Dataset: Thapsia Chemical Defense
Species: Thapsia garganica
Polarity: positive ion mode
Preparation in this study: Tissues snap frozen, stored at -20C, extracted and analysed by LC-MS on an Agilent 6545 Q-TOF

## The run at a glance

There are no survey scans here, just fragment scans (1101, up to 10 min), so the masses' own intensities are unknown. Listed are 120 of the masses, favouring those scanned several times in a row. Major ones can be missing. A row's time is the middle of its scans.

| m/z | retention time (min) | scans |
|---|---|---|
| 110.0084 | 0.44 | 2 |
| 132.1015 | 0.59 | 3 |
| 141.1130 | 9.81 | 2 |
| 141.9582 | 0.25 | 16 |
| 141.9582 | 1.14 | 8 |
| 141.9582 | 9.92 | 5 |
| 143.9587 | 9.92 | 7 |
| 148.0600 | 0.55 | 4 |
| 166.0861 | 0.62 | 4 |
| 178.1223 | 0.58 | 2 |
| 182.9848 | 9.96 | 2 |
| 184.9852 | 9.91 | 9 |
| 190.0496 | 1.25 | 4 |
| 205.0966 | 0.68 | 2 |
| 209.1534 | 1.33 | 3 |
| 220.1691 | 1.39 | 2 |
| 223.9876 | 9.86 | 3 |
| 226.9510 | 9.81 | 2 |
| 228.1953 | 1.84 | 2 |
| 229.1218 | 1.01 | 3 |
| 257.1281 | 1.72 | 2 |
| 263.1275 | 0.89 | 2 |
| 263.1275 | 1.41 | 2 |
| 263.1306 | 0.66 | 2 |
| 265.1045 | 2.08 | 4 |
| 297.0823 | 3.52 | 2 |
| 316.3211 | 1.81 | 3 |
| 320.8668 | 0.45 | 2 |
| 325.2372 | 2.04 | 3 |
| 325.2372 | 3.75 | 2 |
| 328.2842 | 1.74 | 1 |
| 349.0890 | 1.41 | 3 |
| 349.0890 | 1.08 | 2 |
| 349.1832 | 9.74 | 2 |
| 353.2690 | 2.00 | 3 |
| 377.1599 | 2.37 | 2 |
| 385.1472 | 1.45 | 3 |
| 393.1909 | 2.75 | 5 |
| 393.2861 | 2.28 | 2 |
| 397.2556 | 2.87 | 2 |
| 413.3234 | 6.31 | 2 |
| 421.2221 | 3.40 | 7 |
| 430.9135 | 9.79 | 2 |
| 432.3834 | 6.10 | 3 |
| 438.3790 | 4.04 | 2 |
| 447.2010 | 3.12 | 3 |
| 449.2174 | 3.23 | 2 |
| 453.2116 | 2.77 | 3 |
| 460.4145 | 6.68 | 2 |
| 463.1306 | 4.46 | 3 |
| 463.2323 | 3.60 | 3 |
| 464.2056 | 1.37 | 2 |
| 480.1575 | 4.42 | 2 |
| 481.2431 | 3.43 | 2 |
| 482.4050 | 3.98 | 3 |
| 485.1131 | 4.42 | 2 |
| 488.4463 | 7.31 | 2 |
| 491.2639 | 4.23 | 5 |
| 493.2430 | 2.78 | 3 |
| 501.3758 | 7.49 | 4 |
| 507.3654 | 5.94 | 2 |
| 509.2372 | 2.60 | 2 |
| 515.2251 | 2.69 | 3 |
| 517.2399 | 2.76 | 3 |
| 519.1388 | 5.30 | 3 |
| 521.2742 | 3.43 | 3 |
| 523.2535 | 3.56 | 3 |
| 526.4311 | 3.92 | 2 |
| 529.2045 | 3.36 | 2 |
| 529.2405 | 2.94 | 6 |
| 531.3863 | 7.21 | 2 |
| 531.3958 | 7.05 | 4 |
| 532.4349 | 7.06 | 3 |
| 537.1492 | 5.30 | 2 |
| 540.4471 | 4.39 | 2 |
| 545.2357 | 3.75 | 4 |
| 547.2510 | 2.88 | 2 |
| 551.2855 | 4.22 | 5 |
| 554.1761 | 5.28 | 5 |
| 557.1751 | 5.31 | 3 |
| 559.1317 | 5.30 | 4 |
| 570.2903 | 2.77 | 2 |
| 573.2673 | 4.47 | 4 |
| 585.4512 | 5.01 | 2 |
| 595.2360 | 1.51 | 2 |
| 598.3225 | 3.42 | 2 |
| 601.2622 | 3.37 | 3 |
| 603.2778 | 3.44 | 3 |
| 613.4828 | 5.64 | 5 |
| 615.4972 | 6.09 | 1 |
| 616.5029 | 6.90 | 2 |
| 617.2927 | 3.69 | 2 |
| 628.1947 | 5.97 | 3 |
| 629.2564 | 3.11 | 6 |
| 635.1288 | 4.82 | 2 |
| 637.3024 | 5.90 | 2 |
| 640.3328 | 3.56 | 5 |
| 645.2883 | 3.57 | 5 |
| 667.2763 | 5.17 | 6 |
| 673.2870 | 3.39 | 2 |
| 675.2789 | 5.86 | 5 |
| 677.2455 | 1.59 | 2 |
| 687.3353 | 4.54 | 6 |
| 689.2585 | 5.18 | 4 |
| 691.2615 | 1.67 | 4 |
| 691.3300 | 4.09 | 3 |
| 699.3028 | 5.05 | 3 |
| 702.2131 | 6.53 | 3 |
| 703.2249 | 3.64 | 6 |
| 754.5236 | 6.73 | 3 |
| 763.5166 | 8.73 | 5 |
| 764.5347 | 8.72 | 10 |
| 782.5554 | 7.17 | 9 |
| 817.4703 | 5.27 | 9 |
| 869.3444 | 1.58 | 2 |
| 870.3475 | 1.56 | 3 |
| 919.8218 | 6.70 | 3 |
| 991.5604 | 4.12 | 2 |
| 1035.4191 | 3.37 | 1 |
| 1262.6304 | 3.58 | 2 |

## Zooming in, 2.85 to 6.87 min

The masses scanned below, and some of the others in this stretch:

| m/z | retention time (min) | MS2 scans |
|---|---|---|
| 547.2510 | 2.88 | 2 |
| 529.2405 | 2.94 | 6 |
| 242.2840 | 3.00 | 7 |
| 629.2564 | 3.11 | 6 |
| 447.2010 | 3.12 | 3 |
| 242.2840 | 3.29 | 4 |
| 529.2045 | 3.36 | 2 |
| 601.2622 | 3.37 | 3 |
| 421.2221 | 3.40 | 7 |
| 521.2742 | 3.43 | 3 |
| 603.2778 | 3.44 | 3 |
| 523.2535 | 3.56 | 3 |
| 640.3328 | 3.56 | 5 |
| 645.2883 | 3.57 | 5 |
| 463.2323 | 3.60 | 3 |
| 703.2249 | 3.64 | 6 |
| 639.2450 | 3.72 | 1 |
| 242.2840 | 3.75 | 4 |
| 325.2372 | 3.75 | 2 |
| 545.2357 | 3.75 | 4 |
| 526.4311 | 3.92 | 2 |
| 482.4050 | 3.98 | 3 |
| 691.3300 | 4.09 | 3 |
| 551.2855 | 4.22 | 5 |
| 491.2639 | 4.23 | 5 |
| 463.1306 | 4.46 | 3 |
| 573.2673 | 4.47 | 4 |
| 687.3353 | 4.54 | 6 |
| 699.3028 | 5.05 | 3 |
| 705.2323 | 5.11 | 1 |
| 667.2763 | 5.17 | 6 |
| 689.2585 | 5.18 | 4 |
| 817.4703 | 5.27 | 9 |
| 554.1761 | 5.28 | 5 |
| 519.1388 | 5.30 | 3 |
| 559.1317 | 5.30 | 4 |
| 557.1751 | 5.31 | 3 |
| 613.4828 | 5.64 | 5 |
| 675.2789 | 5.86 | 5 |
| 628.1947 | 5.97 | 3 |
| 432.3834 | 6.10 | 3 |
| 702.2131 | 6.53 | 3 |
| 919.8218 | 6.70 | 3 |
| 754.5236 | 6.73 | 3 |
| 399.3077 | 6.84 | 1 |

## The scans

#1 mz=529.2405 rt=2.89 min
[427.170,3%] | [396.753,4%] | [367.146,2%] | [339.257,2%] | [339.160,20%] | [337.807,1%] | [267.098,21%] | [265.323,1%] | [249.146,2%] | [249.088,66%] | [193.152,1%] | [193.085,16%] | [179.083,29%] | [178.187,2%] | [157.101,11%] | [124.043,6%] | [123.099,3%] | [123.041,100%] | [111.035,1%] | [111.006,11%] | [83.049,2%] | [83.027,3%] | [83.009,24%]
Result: Best ion formula, uncertain: C27H38NaO9+.
Peak formulas, by exact mass:
- 339.160: C21H23O4+
- 267.098: C15H16NaO3+
- 249.088: C15H14NaO2+
- 193.085: C11H13O3+
- 157.101: C12H13+
- 123.041: C5H8NaO2+
- 111.006: C3H4NaO3+
Possible structures for C27H38O9 [M+Na]+ (probability):
- CC=C(C)C(=O)OC1C=C(C)C2C3OC(=O)C(C)(O)C3C(OC(=O)C(C)CC)CC(C)(OC(C)=O)C12: 0.21
- none of these: 0.79

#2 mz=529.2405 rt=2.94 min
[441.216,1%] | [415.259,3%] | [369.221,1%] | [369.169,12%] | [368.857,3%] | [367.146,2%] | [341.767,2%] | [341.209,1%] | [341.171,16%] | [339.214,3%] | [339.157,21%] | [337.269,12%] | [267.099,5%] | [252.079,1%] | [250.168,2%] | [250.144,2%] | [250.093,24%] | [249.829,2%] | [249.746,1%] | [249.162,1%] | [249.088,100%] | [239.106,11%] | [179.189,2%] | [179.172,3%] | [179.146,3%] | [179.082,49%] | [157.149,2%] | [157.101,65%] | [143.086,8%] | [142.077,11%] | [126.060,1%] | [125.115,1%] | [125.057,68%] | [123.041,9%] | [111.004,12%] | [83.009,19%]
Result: Best ion formula, uncertain: C27H38NaO9+.
Peak formulas, by exact mass:
- 369.169: C22H25O5+
- 341.171: C19H26NaO4+
- 249.088: C15H14NaO2+
- 239.106: C16H15O2+
- 157.101: C12H13+
- 143.086: C11H11+
- 142.077: C11H10+•
- 125.057: C5H10NaO2+
- 123.041: C5H8NaO2+
- 111.004: C3H4NaO3+
- 83.009: C2H4NaO2+
Possible structures for C27H38O9 [M+Na]+ (probability):
- CC=C(C)C(=O)OC1C=C(C)C2C3OC(=O)C(C)(O)C3C(OC(=O)C(C)CC)CC(C)(OC(C)=O)C12: 0.09
- CC=C(C)C(=O)OC1CC2C(=C1C)C1OC(=O)C(C)(O)C1C(OC(=O)C(C)CC)CC2(C)OC(C)=O: 0.04
- none of these: 0.87

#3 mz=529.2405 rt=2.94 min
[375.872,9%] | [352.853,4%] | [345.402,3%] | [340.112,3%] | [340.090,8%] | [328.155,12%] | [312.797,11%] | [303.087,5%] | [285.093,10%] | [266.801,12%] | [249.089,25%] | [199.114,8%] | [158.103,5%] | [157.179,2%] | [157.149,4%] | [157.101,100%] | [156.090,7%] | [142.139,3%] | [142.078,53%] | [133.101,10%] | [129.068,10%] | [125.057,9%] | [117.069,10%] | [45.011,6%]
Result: Ion C27H38NaO9+, likely [M+Na]+ of C27H38O9; structure open. A better scan would help confirm this.
Peak formulas, by exact mass:
- 303.087: C16H15O6+
- 285.093: C11H18NaO7+
- 157.101: C12H13+
- 142.078: C11H10+•
- 133.101: C10H13+
- 125.057: C5H10NaO2+
- 117.069: C9H9+
Possible structures for C27H38O9 [M+Na]+ (probability):
- CC=C(C)C(=O)OC1C=C(C)C2C3OC(=O)C(C)(O)C3C(OC(=O)C(C)CC)CC(C)(OC(C)=O)C12: 0.10
- CC=C(C)C(=O)OC1CC2C(=C1C)C1OC(=O)C(C)(O)C1C(OC(=O)C(C)CC)CC2(C)OC(C)=O: 0.04
- none of these: 0.86

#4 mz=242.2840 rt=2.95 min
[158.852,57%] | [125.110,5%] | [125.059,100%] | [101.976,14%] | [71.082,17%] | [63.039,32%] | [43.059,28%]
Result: Ion formula C16H36N+; adduct and structure open. Much of the strong signal is not assigned to this ion.

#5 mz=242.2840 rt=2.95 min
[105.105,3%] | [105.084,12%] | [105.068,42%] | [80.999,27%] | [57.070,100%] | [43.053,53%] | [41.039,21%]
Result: Ion formula C16H36N+; adduct and structure open. Class: Organonitrogen compounds.
Peak formulas, by exact mass:
- 57.070: C4H9+
- 43.053: C3H7+
- 41.039: C3H5+

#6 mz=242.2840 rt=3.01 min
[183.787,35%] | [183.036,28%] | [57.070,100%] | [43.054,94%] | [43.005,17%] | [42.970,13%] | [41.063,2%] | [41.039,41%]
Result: Ion formula C16H36N+; adduct and structure open. Class: Organonitrogen compounds.
Peak formulas, by exact mass:
- 57.070: C4H9+
- 43.054: C3H7+
- 41.039: C3H5+

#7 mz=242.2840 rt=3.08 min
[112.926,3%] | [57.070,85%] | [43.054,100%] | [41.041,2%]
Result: Ion formula C16H36N+; adduct and structure open. Class: Organonitrogen compounds.
Peak formulas, by exact mass:
- 57.070: C4H9+
- 43.054: C3H7+

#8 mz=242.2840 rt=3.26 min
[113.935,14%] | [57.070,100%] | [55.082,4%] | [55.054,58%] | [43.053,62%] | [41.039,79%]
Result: Ion formula C16H36N+; adduct and structure open. Class: Organonitrogen compounds.
Peak formulas, by exact mass:
- 57.070: C4H9+
- 55.054: C4H7+
- 43.053: C3H7+
- 41.039: C3H5+

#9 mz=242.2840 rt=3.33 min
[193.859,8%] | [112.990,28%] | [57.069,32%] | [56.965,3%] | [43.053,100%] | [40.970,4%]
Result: Ion formula C16H36N+; adduct and structure open. Class: Organonitrogen compounds.
Peak formulas, by exact mass:
- 57.069: C4H9+
- 43.053: C3H7+

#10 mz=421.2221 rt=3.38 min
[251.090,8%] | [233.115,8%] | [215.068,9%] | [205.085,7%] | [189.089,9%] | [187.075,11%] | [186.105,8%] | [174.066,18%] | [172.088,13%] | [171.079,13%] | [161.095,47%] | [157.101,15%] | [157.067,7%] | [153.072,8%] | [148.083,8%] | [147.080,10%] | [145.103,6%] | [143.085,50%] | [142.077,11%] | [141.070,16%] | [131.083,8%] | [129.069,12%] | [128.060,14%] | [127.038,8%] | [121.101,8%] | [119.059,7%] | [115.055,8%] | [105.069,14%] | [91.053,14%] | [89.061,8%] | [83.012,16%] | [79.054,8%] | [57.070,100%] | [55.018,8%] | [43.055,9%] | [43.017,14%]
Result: Ion formula C23H33O7+; adduct and structure open. Possibly formed in the source.
Peak formulas, by exact mass:
- 251.090: C13H15O5+
- 233.115: C14H17O3+
- 205.085: C12H13O3+
- 189.089: C12H13O2+
- 187.075: C12H11O2+
- 174.066: C11H10O2+•
- 172.088: C12H12O+•
- 171.079: C12H11O+
- 161.095: C11H13O+
- 157.101: C12H13+
- 147.080: C10H11O+
- 143.085: C11H11+
- 142.077: C11H10+•
- 141.070: C11H9+
- 129.069: C10H9+
- 127.038: C6H7O3+
- 121.101: C9H13+
- 105.069: C8H9+
- 91.053: C7H7+
- 89.061: C4H9O2+
- 83.012: C4H3O2+
- 79.054: C6H7+
- 57.070: C4H9+
- 55.018: C3H3O+
- 43.055: C3H7+
- 43.017: C2H3O+

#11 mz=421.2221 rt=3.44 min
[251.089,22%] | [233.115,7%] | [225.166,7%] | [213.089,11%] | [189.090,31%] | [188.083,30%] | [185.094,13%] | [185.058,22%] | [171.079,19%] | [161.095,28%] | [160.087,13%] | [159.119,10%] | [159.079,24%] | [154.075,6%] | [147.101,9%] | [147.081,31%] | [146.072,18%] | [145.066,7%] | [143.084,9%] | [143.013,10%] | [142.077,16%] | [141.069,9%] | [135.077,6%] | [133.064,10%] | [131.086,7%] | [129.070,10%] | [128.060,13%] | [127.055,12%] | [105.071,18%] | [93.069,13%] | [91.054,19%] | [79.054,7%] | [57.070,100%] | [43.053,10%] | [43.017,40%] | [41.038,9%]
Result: Ion formula C23H33O7+; adduct and structure open. Possibly formed in the source.
Peak formulas, by exact mass:
- 251.089: C13H15O5+
- 233.115: C14H17O3+
- 213.089: C14H13O2+
- 189.090: C12H13O2+
- 188.083: C12H12O2+•
- 185.094: C13H13O+
- 171.079: C12H11O+
- 161.095: C11H13O+
- 160.087: C11H12O+•
- 159.079: C11H11O+
- 147.101: C7H15O3+
- 147.081: C10H11O+
- 146.072: C10H10O+•
- 143.084: C11H11+
- 142.077: C11H10+•
- 141.069: C11H9+
- 133.064: C9H9O+
- 131.086: C10H11+
- 129.070: C10H9+
- 127.055: C10H7+
- 105.071: C8H9+
- 93.069: C7H9+
- 91.054: C7H7+
- 79.054: C6H7+
- 57.070: C4H9+
- 43.017: C2H3O+
- 41.038: C3H5+

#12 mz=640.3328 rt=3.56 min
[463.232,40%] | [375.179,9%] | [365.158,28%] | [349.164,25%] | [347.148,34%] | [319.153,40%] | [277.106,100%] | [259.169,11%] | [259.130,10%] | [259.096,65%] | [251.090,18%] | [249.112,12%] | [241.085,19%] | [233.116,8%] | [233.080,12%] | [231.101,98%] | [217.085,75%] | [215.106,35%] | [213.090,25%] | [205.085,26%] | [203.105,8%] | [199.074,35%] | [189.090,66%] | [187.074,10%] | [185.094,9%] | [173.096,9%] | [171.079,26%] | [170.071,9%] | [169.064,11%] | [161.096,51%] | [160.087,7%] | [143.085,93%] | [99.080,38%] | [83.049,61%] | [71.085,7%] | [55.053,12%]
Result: Ion C32H50NO12+, likely [M+NH4]+ of C32H46O12; structure open. Class: Carboxylic acids and derivatives.
Peak formulas, by exact mass:
- 463.232: C25H35O8+
- 375.179: C21H27O6+
- 365.158: C19H25O7+
- 349.164: C19H25O6+
- 347.148: C19H23O6+
- 319.153: C18H23O5+
- 277.106: C15H17O5+
- 259.169: C17H23O2+
- 259.130: C16H19O3+
- 259.096: C15H15O4+
- 251.090: C13H15O5+
- 249.112: C14H17O4+
- 241.085: C15H13O3+
- 233.116: C14H17O3+
- 233.080: C13H13O4+
- 231.101: C14H15O3+
- 217.085: C13H13O3+
- 215.106: C14H15O2+
- 213.090: C14H13O2+
- 205.085: C12H13O3+
- 203.105: C13H15O2+
- 199.074: C13H11O2+
- 189.090: C12H13O2+
- 187.074: C12H11O2+
- 185.094: C13H13O+
- 173.096: C12H13O+
- 171.079: C12H11O+
- 169.064: C12H9O+
- 161.096: C11H13O+
- 143.085: C11H11+
- 99.080: C6H11O+
- 83.049: C5H7O+
- 71.085: C5H11+
- 55.053: C4H7+
Possible structures for C32H46O12 [M+NH4]+ (probability):
- thapsigargicin, CC=C(C)C(=O)OC1C(C)=C2C(C1OC(=O)CCCCC)C(C)(OC(C)=O)CC(OC(=O)CCC)C1(O)C2OC(=O)C1(C)O: 0.43
- CC=C(C)C(=O)OC1C(C)=C2C(C1OC(=O)CCCC)C(C)(OC(C)=O)CC(OC(=O)C(C)CC)C1(O)C2OC(=O)C1(C)O: 0.07
- none of these: 0.50

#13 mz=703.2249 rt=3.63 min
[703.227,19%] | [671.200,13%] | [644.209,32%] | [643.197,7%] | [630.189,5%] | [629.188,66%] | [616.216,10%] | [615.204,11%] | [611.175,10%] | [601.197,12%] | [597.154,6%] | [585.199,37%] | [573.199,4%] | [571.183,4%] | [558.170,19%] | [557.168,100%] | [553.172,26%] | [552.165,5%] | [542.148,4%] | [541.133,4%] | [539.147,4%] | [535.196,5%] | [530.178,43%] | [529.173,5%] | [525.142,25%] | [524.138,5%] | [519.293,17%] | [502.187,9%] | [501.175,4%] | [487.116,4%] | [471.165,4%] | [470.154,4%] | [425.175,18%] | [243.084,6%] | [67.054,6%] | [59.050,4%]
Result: Formula C37H42BrF3O5 ([M+H]+), rings plus double bonds: 15. No structure assigned.
Peak formulas, by exact mass:
- 703.227: C37H43BrF3O5+ (precursor)
- 671.200: C36H39BrF3O4+ (CH4O lost)
- 644.209: C35H40BrF3O3+•
- 643.197: C35H39BrF3O3+ (C2H4O2 lost)
- 597.154: C36H32BrF2O+
- 519.293: C30H41F2O5+
- 425.175: C25H26FO5+
- 67.054: C5H7+
- 59.050: C3H7O+

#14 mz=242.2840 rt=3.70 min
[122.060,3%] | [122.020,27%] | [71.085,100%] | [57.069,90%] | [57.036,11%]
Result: Ion formula C16H36N+; adduct and structure open. Class: Organonitrogen compounds.
Peak formulas, by exact mass:
- 71.085: C5H11+
- 57.069: C4H9+

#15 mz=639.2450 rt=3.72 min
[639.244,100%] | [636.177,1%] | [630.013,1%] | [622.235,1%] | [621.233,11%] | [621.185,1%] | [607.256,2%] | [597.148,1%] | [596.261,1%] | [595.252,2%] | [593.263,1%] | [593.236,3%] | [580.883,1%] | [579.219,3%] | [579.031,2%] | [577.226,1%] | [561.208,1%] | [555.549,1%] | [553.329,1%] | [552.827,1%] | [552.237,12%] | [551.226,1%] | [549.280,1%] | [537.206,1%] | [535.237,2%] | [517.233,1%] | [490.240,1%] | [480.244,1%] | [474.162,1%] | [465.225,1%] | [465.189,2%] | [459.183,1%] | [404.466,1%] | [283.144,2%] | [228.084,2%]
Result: Best ion formula, uncertain: C35H35N4O8+.
Peak formulas, by exact mass:
- 639.244: C35H35N4O8+ (precursor)
- 621.233: C35H33N4O7+ (H2O lost)
- 595.252: C34H35N4O6+ (CO2 lost)
- 593.236: C34H33N4O6+ (CH2O2 lost)
- 579.219: C33H31N4O6+ (C2H4O2 lost)
- 551.226: C32H31N4O5+ (C3H4O3 lost)
- 535.237: C34H33NO5+•
- 490.240: C33H32NO3+
- 480.244: C34H30N3+
- 283.144: C17H19N2O2+

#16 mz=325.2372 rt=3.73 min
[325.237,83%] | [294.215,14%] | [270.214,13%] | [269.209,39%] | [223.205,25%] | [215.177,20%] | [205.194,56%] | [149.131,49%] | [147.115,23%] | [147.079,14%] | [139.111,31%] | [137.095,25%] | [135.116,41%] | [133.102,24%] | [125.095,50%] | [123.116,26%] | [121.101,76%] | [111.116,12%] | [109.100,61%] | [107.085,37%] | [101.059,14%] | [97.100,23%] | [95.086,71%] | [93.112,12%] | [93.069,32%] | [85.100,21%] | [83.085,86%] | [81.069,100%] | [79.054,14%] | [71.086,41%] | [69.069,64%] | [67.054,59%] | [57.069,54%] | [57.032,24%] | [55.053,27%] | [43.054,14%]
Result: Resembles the [M+H-H2O]+ spectrum of MG 16:1 (m/z 311.2581); the precursor differs by +O -H2. Ion formula C19H33O4+. Probably CH2 oxidized to a carbonyl; the site is not known. Treat the relationship as a lead only.
Peak formulas, by exact mass:
- 325.237: C19H33O4+ (precursor)
- 149.131: C11H17+
- 139.111: C9H15O+
- 137.095: C9H13O+
- 135.116: C10H15+
- 125.095: C8H13O+
- 123.116: C9H15+
- 121.101: C9H13+
- 111.116: C8H15+
- 109.100: C8H13+
- 107.085: C8H11+
- 101.059: C5H9O2+
- 95.086: C7H11+
- 93.069: C7H9+
- 85.100: C6H13+
- 83.085: C6H11+
- 81.069: C6H9+
- 79.054: C6H7+
- 71.086: C5H11+
- 69.069: C5H9+
- 67.054: C5H7+
- 57.069: C4H9+
- 57.032: C3H5O+
- 55.053: C4H7+

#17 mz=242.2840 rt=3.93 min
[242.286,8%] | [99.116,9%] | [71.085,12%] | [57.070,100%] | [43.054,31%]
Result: Ion formula C16H36N+; adduct and structure open. Class: Organonitrogen compounds.
Peak formulas, by exact mass:
- 242.286: C16H36N+ (precursor)
- 99.116: C7H15+
- 71.085: C5H11+
- 57.070: C4H9+
- 43.054: C3H7+

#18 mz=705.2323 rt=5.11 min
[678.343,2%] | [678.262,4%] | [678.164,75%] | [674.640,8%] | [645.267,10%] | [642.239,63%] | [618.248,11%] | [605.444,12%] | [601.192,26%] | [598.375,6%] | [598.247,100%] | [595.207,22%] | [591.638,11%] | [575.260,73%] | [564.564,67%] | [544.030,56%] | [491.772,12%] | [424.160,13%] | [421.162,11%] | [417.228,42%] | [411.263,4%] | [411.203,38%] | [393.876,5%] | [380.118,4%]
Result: Ion formula C37H38KN4O8+; adduct and structure open. Another ion of the same compound would help confirm this.

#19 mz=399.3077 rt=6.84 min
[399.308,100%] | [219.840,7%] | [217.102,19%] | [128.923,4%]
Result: Best ion formula, uncertain: C21H44NaO5+.
Peak formulas, by exact mass:
- 399.308: C21H44NaO5+ (precursor)
- 217.102: C8H18NaO5+
Possible structures for C21H44O5 [M+Na]+ (probability):
- 2-[2-[2-(2-tridecoxyethoxy)ethoxy]ethoxy]ethanol, CCCCCCCCCCCCCOCCOCCOCCOCCO: 0.48
- none of these: 0.52

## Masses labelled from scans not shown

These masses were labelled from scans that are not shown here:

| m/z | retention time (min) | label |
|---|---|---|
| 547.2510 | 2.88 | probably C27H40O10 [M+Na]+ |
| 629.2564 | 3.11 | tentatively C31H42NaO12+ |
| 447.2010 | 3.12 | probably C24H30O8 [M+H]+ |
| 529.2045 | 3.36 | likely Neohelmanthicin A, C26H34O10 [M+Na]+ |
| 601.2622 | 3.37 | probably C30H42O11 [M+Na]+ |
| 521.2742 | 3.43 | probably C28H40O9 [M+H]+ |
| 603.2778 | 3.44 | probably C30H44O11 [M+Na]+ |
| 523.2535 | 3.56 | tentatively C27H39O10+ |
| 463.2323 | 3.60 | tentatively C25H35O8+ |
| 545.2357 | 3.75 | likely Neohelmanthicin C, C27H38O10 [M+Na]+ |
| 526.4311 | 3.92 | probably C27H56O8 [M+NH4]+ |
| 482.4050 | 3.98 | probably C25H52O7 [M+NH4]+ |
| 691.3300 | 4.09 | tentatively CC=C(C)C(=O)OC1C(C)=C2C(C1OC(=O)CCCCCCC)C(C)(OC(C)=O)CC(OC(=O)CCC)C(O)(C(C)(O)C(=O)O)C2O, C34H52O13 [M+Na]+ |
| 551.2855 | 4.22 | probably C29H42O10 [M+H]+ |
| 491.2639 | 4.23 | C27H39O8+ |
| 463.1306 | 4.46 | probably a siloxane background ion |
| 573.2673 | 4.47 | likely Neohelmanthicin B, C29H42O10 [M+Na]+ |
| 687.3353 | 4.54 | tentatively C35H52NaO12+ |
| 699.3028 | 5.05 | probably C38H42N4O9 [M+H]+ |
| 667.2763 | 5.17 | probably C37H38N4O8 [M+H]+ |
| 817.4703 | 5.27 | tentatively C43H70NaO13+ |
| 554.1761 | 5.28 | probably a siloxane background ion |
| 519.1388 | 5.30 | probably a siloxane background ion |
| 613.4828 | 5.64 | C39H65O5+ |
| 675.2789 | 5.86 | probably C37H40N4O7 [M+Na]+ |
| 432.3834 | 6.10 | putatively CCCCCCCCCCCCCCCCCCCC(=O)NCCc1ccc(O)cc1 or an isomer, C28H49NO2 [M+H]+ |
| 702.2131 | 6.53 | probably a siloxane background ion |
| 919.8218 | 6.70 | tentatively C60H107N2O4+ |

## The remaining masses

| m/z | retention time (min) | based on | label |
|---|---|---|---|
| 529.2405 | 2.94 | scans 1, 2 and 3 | probably C27H38O9 [M+Na]+ |
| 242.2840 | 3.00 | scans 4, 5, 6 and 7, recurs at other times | probably C16H36N+ (the spectrum may be mixed) (perhaps background, or a peak's tail) |
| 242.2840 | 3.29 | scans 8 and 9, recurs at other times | C16H36N+ (perhaps background, or a peak's tail) |
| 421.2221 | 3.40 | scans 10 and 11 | C23H33O7+ |
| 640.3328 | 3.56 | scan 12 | probably C32H46O12 [M+NH4]+ |
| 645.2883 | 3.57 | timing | probably [M+Na]+ of the molecule that gives 640.3328 (C32H46O12) |
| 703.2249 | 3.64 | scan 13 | probably C37H42BrF3O5 [M+H]+ |
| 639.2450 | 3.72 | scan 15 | tentatively C35H35N4O8+ |
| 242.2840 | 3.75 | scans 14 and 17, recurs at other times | C16H36N+ (perhaps background, or a peak's tail) |
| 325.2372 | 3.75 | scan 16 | C19H33O4+ |
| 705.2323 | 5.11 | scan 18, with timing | probably [M+K]+ of the molecule that gives 667.2763 (C37H38N4O8) |
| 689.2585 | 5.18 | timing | probably [M+Na]+ of the molecule that gives 667.2763 (C37H38N4O8) |
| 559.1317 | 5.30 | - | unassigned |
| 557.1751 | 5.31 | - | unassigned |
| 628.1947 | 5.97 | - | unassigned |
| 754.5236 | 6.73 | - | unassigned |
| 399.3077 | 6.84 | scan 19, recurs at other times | tentatively C21H44NaO5+ (perhaps background, or a peak's tail) |

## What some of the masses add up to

- At 3.56 min, 2 masses probably come from one molecule, C32H46O12: 640.3328 [M+NH4]+ and 645.2883 [M+Na]+.
- At 5.17 min, 3 masses probably come from one molecule, C37H38N4O8: 667.2763 [M+H]+, 689.2585 [M+Na]+ and 705.2323 [M+K]+.